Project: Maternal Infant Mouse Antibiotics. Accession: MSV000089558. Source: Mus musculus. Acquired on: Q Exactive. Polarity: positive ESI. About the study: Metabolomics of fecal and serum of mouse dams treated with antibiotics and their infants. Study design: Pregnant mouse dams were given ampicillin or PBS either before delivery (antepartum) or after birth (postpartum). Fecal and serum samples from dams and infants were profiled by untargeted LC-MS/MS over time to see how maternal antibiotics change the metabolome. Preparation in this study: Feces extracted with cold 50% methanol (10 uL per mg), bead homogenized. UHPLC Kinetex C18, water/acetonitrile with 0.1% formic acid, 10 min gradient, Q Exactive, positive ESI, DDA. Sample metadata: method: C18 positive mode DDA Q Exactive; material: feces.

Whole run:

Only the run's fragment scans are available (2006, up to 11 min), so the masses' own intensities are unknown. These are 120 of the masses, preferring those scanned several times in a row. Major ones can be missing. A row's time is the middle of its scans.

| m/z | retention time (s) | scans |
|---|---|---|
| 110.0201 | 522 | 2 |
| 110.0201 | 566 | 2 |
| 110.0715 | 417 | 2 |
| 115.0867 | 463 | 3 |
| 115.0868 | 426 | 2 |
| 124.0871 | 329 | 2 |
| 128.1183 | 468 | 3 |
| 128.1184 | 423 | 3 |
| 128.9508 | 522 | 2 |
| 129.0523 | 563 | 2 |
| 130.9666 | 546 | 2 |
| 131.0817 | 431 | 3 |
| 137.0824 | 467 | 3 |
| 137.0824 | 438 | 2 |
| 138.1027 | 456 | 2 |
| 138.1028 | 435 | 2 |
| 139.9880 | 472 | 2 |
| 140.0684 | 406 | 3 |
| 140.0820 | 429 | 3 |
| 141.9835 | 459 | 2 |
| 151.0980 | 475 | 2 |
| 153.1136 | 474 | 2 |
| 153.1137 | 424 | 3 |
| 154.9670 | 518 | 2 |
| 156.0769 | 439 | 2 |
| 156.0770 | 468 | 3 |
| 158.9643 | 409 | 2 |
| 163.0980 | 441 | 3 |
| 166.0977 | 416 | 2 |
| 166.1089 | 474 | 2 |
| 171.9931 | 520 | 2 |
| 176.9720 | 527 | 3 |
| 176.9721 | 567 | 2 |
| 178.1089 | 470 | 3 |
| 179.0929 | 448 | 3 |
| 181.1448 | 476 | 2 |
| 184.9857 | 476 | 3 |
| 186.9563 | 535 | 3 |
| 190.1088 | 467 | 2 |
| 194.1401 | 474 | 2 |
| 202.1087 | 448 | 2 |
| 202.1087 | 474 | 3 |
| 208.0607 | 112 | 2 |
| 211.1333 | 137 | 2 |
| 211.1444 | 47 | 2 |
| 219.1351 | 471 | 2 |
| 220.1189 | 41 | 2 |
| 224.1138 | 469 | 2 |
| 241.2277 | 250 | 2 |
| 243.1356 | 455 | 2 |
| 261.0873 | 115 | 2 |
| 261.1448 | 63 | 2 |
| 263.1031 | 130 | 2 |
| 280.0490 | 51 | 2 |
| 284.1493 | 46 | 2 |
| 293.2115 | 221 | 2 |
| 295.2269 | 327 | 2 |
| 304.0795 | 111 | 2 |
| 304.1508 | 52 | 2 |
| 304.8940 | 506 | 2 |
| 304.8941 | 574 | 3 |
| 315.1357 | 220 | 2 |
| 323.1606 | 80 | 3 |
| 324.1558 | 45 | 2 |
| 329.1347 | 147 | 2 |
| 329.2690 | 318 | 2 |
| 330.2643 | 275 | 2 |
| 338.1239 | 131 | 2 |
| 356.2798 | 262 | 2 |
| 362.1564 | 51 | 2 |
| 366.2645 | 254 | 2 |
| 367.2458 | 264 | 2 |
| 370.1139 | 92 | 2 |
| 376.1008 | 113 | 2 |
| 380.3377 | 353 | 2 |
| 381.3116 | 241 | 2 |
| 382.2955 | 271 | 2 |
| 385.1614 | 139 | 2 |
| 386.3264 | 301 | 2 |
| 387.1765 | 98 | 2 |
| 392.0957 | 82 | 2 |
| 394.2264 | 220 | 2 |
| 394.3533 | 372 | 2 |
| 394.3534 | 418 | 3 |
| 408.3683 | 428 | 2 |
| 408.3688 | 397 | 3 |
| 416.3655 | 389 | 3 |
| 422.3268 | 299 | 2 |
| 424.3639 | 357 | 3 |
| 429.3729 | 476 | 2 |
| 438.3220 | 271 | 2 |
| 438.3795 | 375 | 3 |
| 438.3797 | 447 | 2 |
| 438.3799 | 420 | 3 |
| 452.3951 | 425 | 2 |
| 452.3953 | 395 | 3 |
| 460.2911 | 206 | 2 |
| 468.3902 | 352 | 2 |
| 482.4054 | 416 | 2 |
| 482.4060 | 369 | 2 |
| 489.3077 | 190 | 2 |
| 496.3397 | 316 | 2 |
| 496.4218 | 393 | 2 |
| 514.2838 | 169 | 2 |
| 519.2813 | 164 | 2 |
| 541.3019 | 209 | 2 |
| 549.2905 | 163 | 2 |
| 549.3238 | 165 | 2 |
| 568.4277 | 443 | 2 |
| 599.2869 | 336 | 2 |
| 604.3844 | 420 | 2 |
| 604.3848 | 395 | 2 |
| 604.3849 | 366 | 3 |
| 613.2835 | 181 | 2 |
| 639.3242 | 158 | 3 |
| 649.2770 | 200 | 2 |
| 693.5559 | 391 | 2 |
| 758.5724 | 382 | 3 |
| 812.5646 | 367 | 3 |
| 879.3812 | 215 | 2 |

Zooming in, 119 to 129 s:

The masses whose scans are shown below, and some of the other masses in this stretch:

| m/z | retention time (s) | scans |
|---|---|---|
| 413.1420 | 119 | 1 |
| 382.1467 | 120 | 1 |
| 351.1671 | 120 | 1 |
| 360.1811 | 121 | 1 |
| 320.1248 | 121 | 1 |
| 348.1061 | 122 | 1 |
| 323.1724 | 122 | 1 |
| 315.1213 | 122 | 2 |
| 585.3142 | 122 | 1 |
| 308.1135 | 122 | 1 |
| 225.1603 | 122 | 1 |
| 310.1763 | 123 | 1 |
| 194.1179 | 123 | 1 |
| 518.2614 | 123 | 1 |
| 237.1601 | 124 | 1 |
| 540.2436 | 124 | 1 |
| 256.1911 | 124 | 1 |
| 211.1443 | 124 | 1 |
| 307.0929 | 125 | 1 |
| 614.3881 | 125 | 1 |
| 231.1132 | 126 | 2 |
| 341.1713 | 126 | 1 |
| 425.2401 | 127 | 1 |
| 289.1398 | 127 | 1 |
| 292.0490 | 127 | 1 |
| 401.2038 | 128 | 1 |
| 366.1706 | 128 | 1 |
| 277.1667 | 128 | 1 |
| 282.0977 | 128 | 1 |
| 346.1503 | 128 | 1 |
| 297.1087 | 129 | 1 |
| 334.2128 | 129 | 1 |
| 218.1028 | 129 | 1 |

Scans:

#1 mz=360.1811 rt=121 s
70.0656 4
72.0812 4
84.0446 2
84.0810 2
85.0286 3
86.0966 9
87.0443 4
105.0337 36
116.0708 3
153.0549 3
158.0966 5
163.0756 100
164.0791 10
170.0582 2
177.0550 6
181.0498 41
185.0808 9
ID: Tentatively Di(propylene glycol) dibenzoate, CC(COCC(C)OC(=O)c1ccccc1)OC(=O)c1ccccc1 (C20H22O5, [M+NH4]+).
Fragment ions:
  105.0337: C7H5O+
  158.0966: C11H12N+
  163.0756: C10H11O2+ loss of C10H15NO3
  177.0550: C10H9O3+ loss of C10H17NO2
  181.0498: C9H9O4+ loss of C11H17NO
  185.0808: C9H13O4+ loss of C11H13NO
Possible structures for C20H22O5 [M+NH4]+ (probability):
  Di(propylene glycol) dibenzoate, CC(COCC(C)OC(=O)c1ccccc1)OC(=O)c1ccccc1 (0.58)
  3-(3-benzoyloxypropoxy)propyl benzoate, O=C(OCCCOCCCOC(=O)c1ccccc1)c1ccccc1 (0.11)
  2-(2-benzoyloxypropoxy)propyl benzoate, CC(COC(=O)c1ccccc1)OCC(C)OC(=O)c1ccccc1 (0.11)
  something else (0.20)

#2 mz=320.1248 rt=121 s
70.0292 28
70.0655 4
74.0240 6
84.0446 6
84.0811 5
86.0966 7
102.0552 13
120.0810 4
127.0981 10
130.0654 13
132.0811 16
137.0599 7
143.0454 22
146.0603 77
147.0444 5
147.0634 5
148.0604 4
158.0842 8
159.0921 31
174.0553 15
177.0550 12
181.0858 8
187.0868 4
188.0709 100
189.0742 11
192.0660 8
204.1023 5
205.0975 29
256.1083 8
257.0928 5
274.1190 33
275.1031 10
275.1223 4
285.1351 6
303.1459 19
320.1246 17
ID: Tentatively NC(CC(=O)NC(Cc1c[nH]c2ccccc12)C(=O)O)C(=O)O or a related isomer (C15H17N3O5, [M+H]+).
Fragment ions:
  70.0292: C3H4NO+
  74.0240: C2H4NO2+
  84.0446: C4H6NO+
  84.0811: C5H10N+
  86.0966: C5H12N+
  102.0552: C4H8NO2+
  130.0654: C9H8N+ loss of C6H10N2O5
  132.0811: C9H10N+ loss of C6H8N2O5
  137.0599: C8H9O2+ loss of C7H9N3O3
  143.0454: C5H7N2O3+ loss of C10H11NO2
  146.0603: C9H8NO+ loss of C6H10N2O4
  147.0444: C9H7O2+ loss of C6H11N3O3
  148.0604: C5H10NO4+ loss of C10H8N2O
  159.0921: C10H11N2+ loss of C5H7NO5
  174.0553: C10H8NO2+ loss of C5H10N2O3
  177.0550: C10H9O3+ loss of C5H9N3O2
  181.0858: C10H13O3+ loss of C5H5N3O2
  187.0868: C11H11N2O+ loss of C4H7NO4
  188.0709: C11H10NO2+ loss of C4H8N2O3
  192.0660: C10H10NO3+ loss of C5H8N2O2
  204.1023: C12H14NO2+ loss of C3H4N2O3
  205.0975: C11H13N2O2+ loss of C4H5NO3
  256.1083: C14H14N3O2+ loss of CH2O2 + H2O
  257.0928: C14H13N2O3+ loss of CH5NO2
  274.1190: C14H16N3O3+ loss of CH2O2
  275.1031: C14H15N2O4+ loss of CH3NO
  320.1246: precursor
Possible structures for C15H17N3O5 [M+H]+ (probability):
  NC(CC(=O)NC(Cc1c[nH]c2ccccc12)C(=O)O)C(=O)O (0.40)
  aspartyltryptophan, NC(CC(=O)O)C(=O)NC(Cc1c[nH]c2ccccc12)C(=O)O (0.21)
  something else (0.39)

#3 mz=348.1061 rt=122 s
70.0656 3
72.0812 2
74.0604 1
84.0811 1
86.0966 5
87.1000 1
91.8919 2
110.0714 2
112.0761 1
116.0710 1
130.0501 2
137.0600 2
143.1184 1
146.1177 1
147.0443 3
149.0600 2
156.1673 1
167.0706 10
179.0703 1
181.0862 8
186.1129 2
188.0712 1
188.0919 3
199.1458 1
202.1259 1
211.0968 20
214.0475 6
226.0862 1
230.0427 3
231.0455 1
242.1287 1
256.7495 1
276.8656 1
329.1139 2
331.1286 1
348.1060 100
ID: By mass alone: 167.0706 C9H11O3+, 146.1177 C7H16NO2+, 143.1184 C7H15N2O+, 137.0600 C8H9O2+, 130.0501 C5H8NO3+, 116.0710 C5H10NO2+, 110.0714 C5H8N3+, 86.0966 C5H12N+, 84.0811 C5H10N+, 74.0604 C3H8NO+, 72.0812 C4H10N+, 70.0656 C4H8N+. Often a marker: 86.0966 (leucine or isoleucine immonium); isomers are possible. Formula candidates: C10H23NO10P+ 0.42; C15H19NNaO7+ 0.13. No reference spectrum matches.

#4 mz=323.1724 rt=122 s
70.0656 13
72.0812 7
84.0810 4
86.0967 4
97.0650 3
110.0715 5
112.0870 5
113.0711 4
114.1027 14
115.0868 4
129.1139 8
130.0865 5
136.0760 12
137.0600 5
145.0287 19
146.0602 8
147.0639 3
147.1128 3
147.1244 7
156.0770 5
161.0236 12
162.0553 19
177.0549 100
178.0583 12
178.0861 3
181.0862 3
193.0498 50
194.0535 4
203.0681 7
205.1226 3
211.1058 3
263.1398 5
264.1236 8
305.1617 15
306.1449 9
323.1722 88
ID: Ion C15H23N4O4+, likely [M+H]+ of C15H22N4O4; structure open. Class: Cinnamic acids and derivatives.
Fragment ions:
  70.0656: C4H8N+
  72.0812: C4H10N+
  84.0810: C5H10N+
  86.0967: C5H12N+
  110.0715: C5H8N3+
  112.0870: C5H10N3+
  113.0711: C5H9N2O+
  114.1027: C5H12N3+
  129.1139: C5H13N4+ loss of C10H10O4
  130.0865: C6H12NO2+ loss of C9H11N3O2
  136.0760: C8H10NO+ loss of C7H13N3O3
  137.0600: C8H9O2+ loss of C7H14N4O2
  145.0287: C9H5O2+ loss of C6H18N4O2
  146.0602: C9H8NO+ loss of C6H15N3O3
  147.1244: C5H15N4O+ loss of C10H8O3
  156.0770: C6H10N3O2+ loss of C9H13NO2
  161.0236: C9H5O3+ loss of C6H18N4O
  162.0553: C9H8NO2+ loss of C6H15N3O2
  177.0549: C10H9O3+ loss of C5H14N4O
  193.0498: C10H9O4+ loss of C5H14N4
  263.1398: C14H19N2O3+ loss of CH4N2O
  264.1236: C14H18NO4+ loss of CH5N3
  305.1617: C15H21N4O3+ loss of H2O
  306.1449: C15H20N3O4+ loss of NH3
  323.1722: precursor

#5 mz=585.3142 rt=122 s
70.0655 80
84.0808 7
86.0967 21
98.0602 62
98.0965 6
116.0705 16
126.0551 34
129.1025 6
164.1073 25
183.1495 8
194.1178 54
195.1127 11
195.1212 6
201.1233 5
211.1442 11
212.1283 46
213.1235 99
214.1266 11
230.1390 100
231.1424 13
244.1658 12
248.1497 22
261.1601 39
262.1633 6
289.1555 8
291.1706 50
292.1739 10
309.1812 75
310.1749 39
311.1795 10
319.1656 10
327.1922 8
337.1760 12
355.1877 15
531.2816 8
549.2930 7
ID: Ion C27H45N4O10+, likely [M+H]+ of C27H44N4O10; structure open.
Fragment ions:
  70.0655: C4H8N+
  84.0808: C5H10N+
  86.0967: C5H12N+
  98.0602: C5H8NO+
  98.0965: C6H12N+
  116.0705: C5H10NO2+
  126.0551: C6H8NO2+
  129.1025: C6H13N2O+
  164.1073: C10H14NO+
  183.1495: C10H19N2O+
  194.1178: C11H16NO2+
  195.1127: C10H15N2O2+
  201.1233: C9H17N2O3+
  211.1442: C11H19N2O2+
  212.1283: C11H18NO3+
  213.1235: C10H17N2O3+
  230.1390: C11H20NO4+
  244.1658: C11H22N3O3+
  248.1497: C11H22NO5+
  261.1601: C15H21N2O2+
  289.1555: C16H21N2O3+
  291.1706: C16H23N2O3+
  309.1812: C16H25N2O4+
  319.1656: C17H23N2O4+
  327.1922: C16H27N2O5+
  337.1760: C17H25N2O5+
  355.1877: C17H27N2O6+
  531.2816: C27H39N4O7+ loss of 3 H2O
  549.2930: C27H41N4O8+ loss of 2 H2O
Possible structures for C27H44N4O10 [M+H]+ (probability):
  CC(C)CC(NCC(=O)C(O)C(O)C(O)CO)C(=O)N1CCCC1C(=O)N1CCCC1C(=O)N1CCCC1C(=O)O (in silico) (0.11)
  CCC(C)C(NCC(=O)C(O)C(O)C(O)CO)C(=O)N1CCCC1C(=O)N1CCCC1C(=O)N1CCCC1C(=O)O (in silico) (0.03)
  something else (0.86)

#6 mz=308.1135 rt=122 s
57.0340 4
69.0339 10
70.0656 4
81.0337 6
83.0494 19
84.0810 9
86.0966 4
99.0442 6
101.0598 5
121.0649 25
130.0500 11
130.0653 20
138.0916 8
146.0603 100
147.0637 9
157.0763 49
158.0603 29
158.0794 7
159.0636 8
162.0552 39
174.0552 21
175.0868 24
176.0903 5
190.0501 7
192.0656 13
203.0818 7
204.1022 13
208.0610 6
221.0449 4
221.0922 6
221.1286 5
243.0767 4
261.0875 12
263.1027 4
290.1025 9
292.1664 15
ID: Ion C15H18NO6+, likely [M+H]+ of C15H17NO6; structure open.
Fragment ions:
  69.0339: C4H5O+
  70.0656: C4H8N+
  81.0337: C5H5O+
  83.0494: C5H7O+
  84.0810: C5H10N+
  86.0966: C5H12N+
  99.0442: C5H7O2+
  101.0598: C5H9O2+
  121.0649: C8H9O+ loss of C7H9NO5
  130.0500: C5H8NO3+ loss of C10H10O3
  130.0653: C9H8N+ loss of C6H10O6
  138.0916: C8H12NO+ loss of C7H6O5
  146.0603: C9H8NO+ loss of C6H10O5
  158.0603: C10H8NO+ loss of C5H10O5
  162.0552: C9H8NO2+ loss of C6H10O4
  174.0552: C10H8NO2+ loss of C5H10O4
  190.0501: C10H8NO3+ loss of C5H10O3
  192.0656: C10H10NO3+ loss of C5H8O3
  204.1022: C12H14NO2+ loss of C3H4O4
  208.0610: C10H10NO4+ loss of C5H8O2
  290.1025: C15H16NO5+ loss of H2O

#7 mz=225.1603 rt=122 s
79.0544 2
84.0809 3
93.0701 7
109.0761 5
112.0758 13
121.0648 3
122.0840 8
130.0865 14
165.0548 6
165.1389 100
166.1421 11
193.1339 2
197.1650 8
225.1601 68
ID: Best ion formula, uncertain: C12H21N2O2+.
Fragment ions:
  93.0701: C7H9+ loss of C5H12N2O2
  109.0761: C6H9N2+ loss of C6H12O2
  112.0758: C6H10NO+ loss of C6H11NO
  130.0865: C6H12NO2+ loss of C6H9N
  165.1389: C10H17N2+ loss of C2H4O2
  197.1650: C11H21N2O+ loss of CO
  225.1601: precursor

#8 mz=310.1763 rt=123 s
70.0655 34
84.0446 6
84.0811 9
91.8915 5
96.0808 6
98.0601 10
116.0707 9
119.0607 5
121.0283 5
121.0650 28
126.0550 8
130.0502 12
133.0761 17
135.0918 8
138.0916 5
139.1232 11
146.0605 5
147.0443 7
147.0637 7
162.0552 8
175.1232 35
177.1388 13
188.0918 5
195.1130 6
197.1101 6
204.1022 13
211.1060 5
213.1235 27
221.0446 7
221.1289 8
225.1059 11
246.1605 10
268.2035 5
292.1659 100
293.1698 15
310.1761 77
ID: Best ion formula, uncertain: C15H24N3O4+.
Fragment ions:
  70.0655: C4H8N+
  84.0446: C4H6NO+
  84.0811: C5H10N+
  96.0808: C6H10N+
  98.0601: C5H8NO+
  116.0707: C5H10NO2+ loss of C10H14N2O2
  119.0607: C7H7N2+ loss of C8H17NO4
  121.0283: C7H5O2+ loss of C8H19N3O2
  121.0650: C8H9O+ loss of C7H15N3O3
  126.0550: C6H8NO2+ loss of C9H16N2O2
  130.0502: C5H8NO3+ loss of C10H16N2O
  133.0761: C8H9N2+ loss of C7H15NO4
  135.0918: C8H11N2+ loss of C7H13NO4
  138.0916: C8H12NO+ loss of C7H12N2O3
  139.1232: C8H15N2+ loss of C7H9NO4
  146.0605: C9H8NO+ loss of C6H16N2O3
  147.0443: C9H7O2+ loss of C6H17N3O2
  162.0552: C9H8NO2+ loss of C6H16N2O2
  175.1232: C11H15N2+ loss of C4H9NO4
  177.1388: C11H17N2+ loss of C4H7NO4
  188.0918: C8H14NO4+ loss of C7H10N2
  195.1130: C10H15N2O2+ loss of C5H9NO2
  204.1022: C12H14NO2+ loss of C3H10N2O2
  213.1235: C10H17N2O3+ loss of C5H7NO
  221.1289: C12H17N2O2+ loss of C3H7NO2
  246.1605: C14H20N3O+ loss of CH2O2 + H2O
  292.1659: C15H22N3O3+ loss of H2O
  310.1761: precursor

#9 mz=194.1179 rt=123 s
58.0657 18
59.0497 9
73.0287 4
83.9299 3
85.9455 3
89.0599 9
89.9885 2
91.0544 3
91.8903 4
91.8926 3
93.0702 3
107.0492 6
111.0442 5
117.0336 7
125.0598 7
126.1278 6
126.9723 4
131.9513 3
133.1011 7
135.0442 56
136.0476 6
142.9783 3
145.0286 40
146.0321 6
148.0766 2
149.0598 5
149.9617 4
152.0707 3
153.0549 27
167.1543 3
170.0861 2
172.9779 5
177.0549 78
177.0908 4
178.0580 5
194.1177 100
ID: Best ion formula, uncertain: C11H16NO2+.

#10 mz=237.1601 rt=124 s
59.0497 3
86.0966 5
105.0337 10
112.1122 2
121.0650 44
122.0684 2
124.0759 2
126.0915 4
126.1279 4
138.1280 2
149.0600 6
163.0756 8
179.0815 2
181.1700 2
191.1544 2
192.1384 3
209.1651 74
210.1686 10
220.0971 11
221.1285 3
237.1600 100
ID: Best ion formula, uncertain: C13H21N2O2+.
Fragment ions:
  59.0497: C3H7O+ loss of C10H14N2O
  86.0966: C5H12N+ loss of C8H9NO2
  105.0337: C7H5O+ loss of C6H16N2O
  121.0650: C8H9O+ loss of C5H12N2O
  126.0915: C7H12NO+ loss of C6H9NO
  126.1279: C8H16N+ loss of C5H5NO2
  149.0600: C9H9O2+ loss of C4H12N2
  163.0756: C10H11O2+ loss of C3H10N2
  209.1651: C12H21N2O+ loss of CO
  221.1285: C12H17N2O2+ loss of CH4
  237.1600: precursor

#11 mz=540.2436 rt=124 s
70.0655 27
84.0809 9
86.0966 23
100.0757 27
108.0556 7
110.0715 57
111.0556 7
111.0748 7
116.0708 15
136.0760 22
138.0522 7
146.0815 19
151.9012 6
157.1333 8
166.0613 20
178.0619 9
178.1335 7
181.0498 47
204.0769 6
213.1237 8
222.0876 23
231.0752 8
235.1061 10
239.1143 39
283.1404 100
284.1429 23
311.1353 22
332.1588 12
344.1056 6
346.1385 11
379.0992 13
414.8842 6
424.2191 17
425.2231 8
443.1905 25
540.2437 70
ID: Ion C25H35N5NaO7+, likely [M+Na]+ of C25H35N5O7; structure open.
Fragment ions:
  70.0655: C4H8N+
  84.0809: C5H10N+
  86.0966: C5H12N+
  100.0757: C5H10NO+
  108.0556: C5H6N3+
  110.0715: C5H8N3+
  111.0556: C5H7N2O+
  116.0708: C5H10NO2+
  136.0760: C8H10NO+
  138.0522: C5H9NNaO2+
  146.0815: C6H12NO3+
  157.1333: C8H17N2O+
  166.0613: C7H8N3O2+
  178.0619: C8H8N3O2+
  178.1335: C10H16N3+
  181.0498: C9H9O4+
  204.0769: C10H10N3O2+
  213.1237: C10H17N2O3+
  222.0876: C10H12N3O3+
  235.1061: C10H16N2NaO3+
  239.1143: C10H15N4O3+
  283.1404: C12H19N4O4+
  311.1353: C13H19N4O5+
  332.1588: C15H23N3NaO4+
  346.1385: C15H21N3NaO5+ loss of C10H14N2O2
  424.2191: C19H30N5O6+ loss of C6H5NaO
  443.1905: C20H28N4NaO6+ loss of C5H7NO
  540.2437: precursor
Possible structures for C25H35N5O7 [M+Na]+ (probability):
  O=C1CCC(C(=O)N2CCCC2C(=O)N2CCCC2C(=O)N2CCCC2C(=O)N2CCCC2C(=O)O)N1 (in silico) (0.17)
  something else (0.83)

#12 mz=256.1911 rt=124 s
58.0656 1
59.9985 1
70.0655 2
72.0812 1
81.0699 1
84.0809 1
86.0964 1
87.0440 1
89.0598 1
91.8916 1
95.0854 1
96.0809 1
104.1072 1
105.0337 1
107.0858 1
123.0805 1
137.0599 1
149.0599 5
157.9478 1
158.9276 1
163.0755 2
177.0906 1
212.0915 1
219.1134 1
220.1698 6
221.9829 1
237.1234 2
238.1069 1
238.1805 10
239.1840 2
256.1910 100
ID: Ion C14H26NO3+, likely [M+H]+ of C14H25NO3; structure open.
Fragment ions:
  58.0656: C3H8N+ loss of C11H18O3
  70.0655: C4H8N+ loss of C10H18O3
  72.0812: C4H10N+ loss of C10H16O3
  81.0699: C6H9+ loss of C8H17NO3
  84.0809: C5H10N+ loss of C9H16O3
  86.0964: C5H12N+ loss of C9H14O3
  87.0440: C4H7O2+ loss of C10H19NO
  95.0854: C7H11+ loss of C7H15NO3
  96.0809: C6H10N+ loss of C8H16O3
  104.1072: C5H14NO+ loss of C9H12O2
  105.0337: C7H5O+
  107.0858: C8H11+ loss of C6H15NO3
  123.0805: C8H11O+ loss of C6H15NO2
  137.0599: C8H9O2+
  220.1698: C14H22NO+ loss of 2 H2O
  238.1805: C14H24NO2+ loss of H2O
  256.1910: precursor

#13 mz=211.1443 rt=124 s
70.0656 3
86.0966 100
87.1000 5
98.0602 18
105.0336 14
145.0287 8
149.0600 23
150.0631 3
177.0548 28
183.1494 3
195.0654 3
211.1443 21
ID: Ion formula C11H19N2O2+; adduct and structure open. Possibly formed in the source.
Fragment ions:
  86.0966: C5H12N+ loss of C6H7NO2
  98.0602: C5H8NO+ loss of C6H11NO
  105.0336: C7H5O+
  211.1443: precursor

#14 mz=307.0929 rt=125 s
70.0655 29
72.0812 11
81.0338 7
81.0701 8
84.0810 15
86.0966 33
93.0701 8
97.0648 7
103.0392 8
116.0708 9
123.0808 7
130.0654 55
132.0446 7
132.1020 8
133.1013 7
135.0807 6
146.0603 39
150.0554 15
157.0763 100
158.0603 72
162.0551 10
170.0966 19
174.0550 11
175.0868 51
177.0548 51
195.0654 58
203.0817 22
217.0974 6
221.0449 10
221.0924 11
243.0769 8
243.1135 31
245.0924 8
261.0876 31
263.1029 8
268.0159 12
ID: Best ion formula, uncertain: C14H15N2O6+.
Fragment ions:
  70.0655: C4H8N+
  72.0812: C4H10N+
  81.0338: C5H5O+
  81.0701: C6H9+
  84.0810: C5H10N+
  93.0701: C7H9+
  97.0648: C6H9O+
  103.0392: C4H7O3+
  116.0708: C5H10NO2+ loss of C9H5NO4
  123.0808: C8H11O+ loss of C6H4N2O5
  130.0654: C9H8N+ loss of C5H7NO6
  132.0446: C8H6NO+ loss of C6H9NO5
  133.1013: C10H13+ loss of C4H2N2O6
  135.0807: C9H11O+ loss of C5H4N2O5
  146.0603: C9H8NO+ loss of C5H7NO5
  150.0554: C8H8NO2+ loss of C6H7NO4
  157.0763: C10H9N2+ loss of C4H6O6
  158.0603: C10H8NO+ loss of C4H7NO5
  162.0551: C9H8NO2+ loss of C5H7NO4
  170.0966: C12H12N+ loss of C2H3NO6
  174.0550: C10H8NO2+ loss of C4H7NO4
  175.0868: C10H11N2O+ loss of C4H4O5
  177.0548: C10H9O3+ loss of C4H6N2O3
  195.0654: C10H11O4+ loss of C4H4N2O2
  203.0817: C11H11N2O2+ loss of C3H4O4
  217.0974: C12H13N2O2+ loss of C2H2O4
  221.0449: C11H9O5+ loss of C3H6N2O
  221.0924: C11H13N2O3+ loss of C3H2O3
  243.0769: C13H11N2O3+ loss of CH2O2 + H2O
  245.0924: C13H13N2O3+ loss of CH2O3
  261.0876: C13H13N2O4+ loss of CH2O2
  263.1029: C13H15N2O4+ loss of CO2

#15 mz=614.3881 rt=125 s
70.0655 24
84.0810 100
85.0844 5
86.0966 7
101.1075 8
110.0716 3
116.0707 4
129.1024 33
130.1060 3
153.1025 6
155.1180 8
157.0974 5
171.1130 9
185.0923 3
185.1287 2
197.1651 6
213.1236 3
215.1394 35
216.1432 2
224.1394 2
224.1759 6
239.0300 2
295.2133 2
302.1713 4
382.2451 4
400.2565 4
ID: Ion C28H52N7O8+, likely [M+H]+ of C28H51N7O8; structure open.
Fragment ions:
  70.0655: C4H8N+
  84.0810: C5H10N+
  86.0966: C5H12N+
  101.1075: C5H13N2+
  129.1024: C6H13N2O+
  153.1025: C8H13N2O+
  155.1180: C8H15N2O+
  157.0974: C7H13N2O2+
  171.1130: C8H15N2O2+
  197.1651: C11H21N2O+
  215.1394: C10H19N2O3+
  224.1759: C12H22N3O+

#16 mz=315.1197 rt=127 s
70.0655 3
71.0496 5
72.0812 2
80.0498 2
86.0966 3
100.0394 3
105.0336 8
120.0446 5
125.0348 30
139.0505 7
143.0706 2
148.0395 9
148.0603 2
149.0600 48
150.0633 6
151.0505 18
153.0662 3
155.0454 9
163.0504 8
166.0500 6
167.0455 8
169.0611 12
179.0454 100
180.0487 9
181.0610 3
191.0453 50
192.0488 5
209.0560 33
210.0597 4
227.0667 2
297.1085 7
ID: Ion C13H19N2O7+, likely [M+H]+ of C13H18N2O7; structure open.
Fragment ions:
  71.0496: C4H7O+
  105.0336: C7H5O+
  120.0446: C7H6NO+ loss of C6H13NO6
  125.0348: C5H5N2O2+ loss of C8H14O5
  139.0505: C6H7N2O2+ loss of C7H12O5
  148.0395: C8H6NO2+ loss of C5H13NO5
  149.0600: C9H9O2+ loss of C4H10N2O5
  151.0505: C7H7N2O2+ loss of C6H12O5
  155.0454: C6H7N2O3+ loss of C7H12O4
  163.0504: C8H7N2O2+ loss of C5H12O5
  166.0500: C8H8NO3+ loss of C5H11NO4
  167.0455: C7H7N2O3+ loss of C6H12O4
  169.0611: C7H9N2O3+ loss of C6H10O4
  179.0454: C8H7N2O3+ loss of C5H12O4
  209.0560: C9H9N2O4+ loss of C4H10O3
  297.1085: C13H17N2O6+ loss of H2O

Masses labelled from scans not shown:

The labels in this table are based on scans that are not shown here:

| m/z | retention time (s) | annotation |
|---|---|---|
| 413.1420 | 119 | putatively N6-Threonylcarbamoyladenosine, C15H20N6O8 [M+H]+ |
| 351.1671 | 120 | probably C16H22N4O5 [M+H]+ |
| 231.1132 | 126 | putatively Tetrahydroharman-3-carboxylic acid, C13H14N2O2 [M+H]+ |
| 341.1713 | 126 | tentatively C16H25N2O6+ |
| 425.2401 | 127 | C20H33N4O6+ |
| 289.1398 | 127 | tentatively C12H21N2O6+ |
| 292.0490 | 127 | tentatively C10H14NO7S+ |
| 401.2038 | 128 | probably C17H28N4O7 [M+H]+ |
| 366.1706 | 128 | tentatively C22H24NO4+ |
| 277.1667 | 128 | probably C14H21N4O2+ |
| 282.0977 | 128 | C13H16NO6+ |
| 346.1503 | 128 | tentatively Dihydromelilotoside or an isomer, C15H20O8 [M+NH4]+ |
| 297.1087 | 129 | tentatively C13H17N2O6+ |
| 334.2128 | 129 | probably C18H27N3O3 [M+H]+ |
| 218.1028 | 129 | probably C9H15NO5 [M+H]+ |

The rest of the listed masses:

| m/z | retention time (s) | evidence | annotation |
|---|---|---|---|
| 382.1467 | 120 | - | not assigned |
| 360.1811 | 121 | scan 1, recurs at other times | tentatively Di(propylene glycol) dibenzoate, C20H22O5 [M+NH4]+, usually a lab contaminant (perhaps background, or a peak's tail) |
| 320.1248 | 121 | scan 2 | tentatively NC(CC(=O)NC(Cc1c[nH]c2ccccc12)C(=O)O)C(=O)O or an isomer, C15H17N3O5 [M+H]+ |
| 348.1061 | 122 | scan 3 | not assigned |
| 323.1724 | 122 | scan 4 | probably C15H22N4O4 [M+H]+ |
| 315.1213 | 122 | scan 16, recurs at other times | probably C13H18N2O7 [M+H]+ (perhaps background, or a peak's tail) |
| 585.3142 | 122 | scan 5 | probably C27H44N4O10 [M+H]+ |
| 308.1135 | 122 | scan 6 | probably C15H17NO6 [M+H]+ |
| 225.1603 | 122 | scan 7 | tentatively C12H21N2O2+ |
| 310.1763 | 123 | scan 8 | tentatively C15H24N3O4+ |
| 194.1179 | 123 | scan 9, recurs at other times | tentatively C11H16NO2+ (perhaps background, or a peak's tail) |
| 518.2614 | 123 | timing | probably [M+H]+ of the molecule that gives 540.2436 (C25H35N5O7) |
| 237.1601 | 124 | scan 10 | tentatively C13H21N2O2+ |
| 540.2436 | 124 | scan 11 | probably C25H35N5O7 [M+Na]+ |
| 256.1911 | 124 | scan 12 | probably C14H25NO3 [M+H]+ |
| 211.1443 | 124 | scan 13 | C11H19N2O2+ |
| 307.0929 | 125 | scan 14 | tentatively C14H15N2O6+ |
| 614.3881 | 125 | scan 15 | probably C28H51N7O8 [M+H]+ |

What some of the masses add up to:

- At 124 s, 2 masses probably come from one molecule, C25H35N5O7: 540.2436 [M+Na]+ and 518.2614 [M+H]+.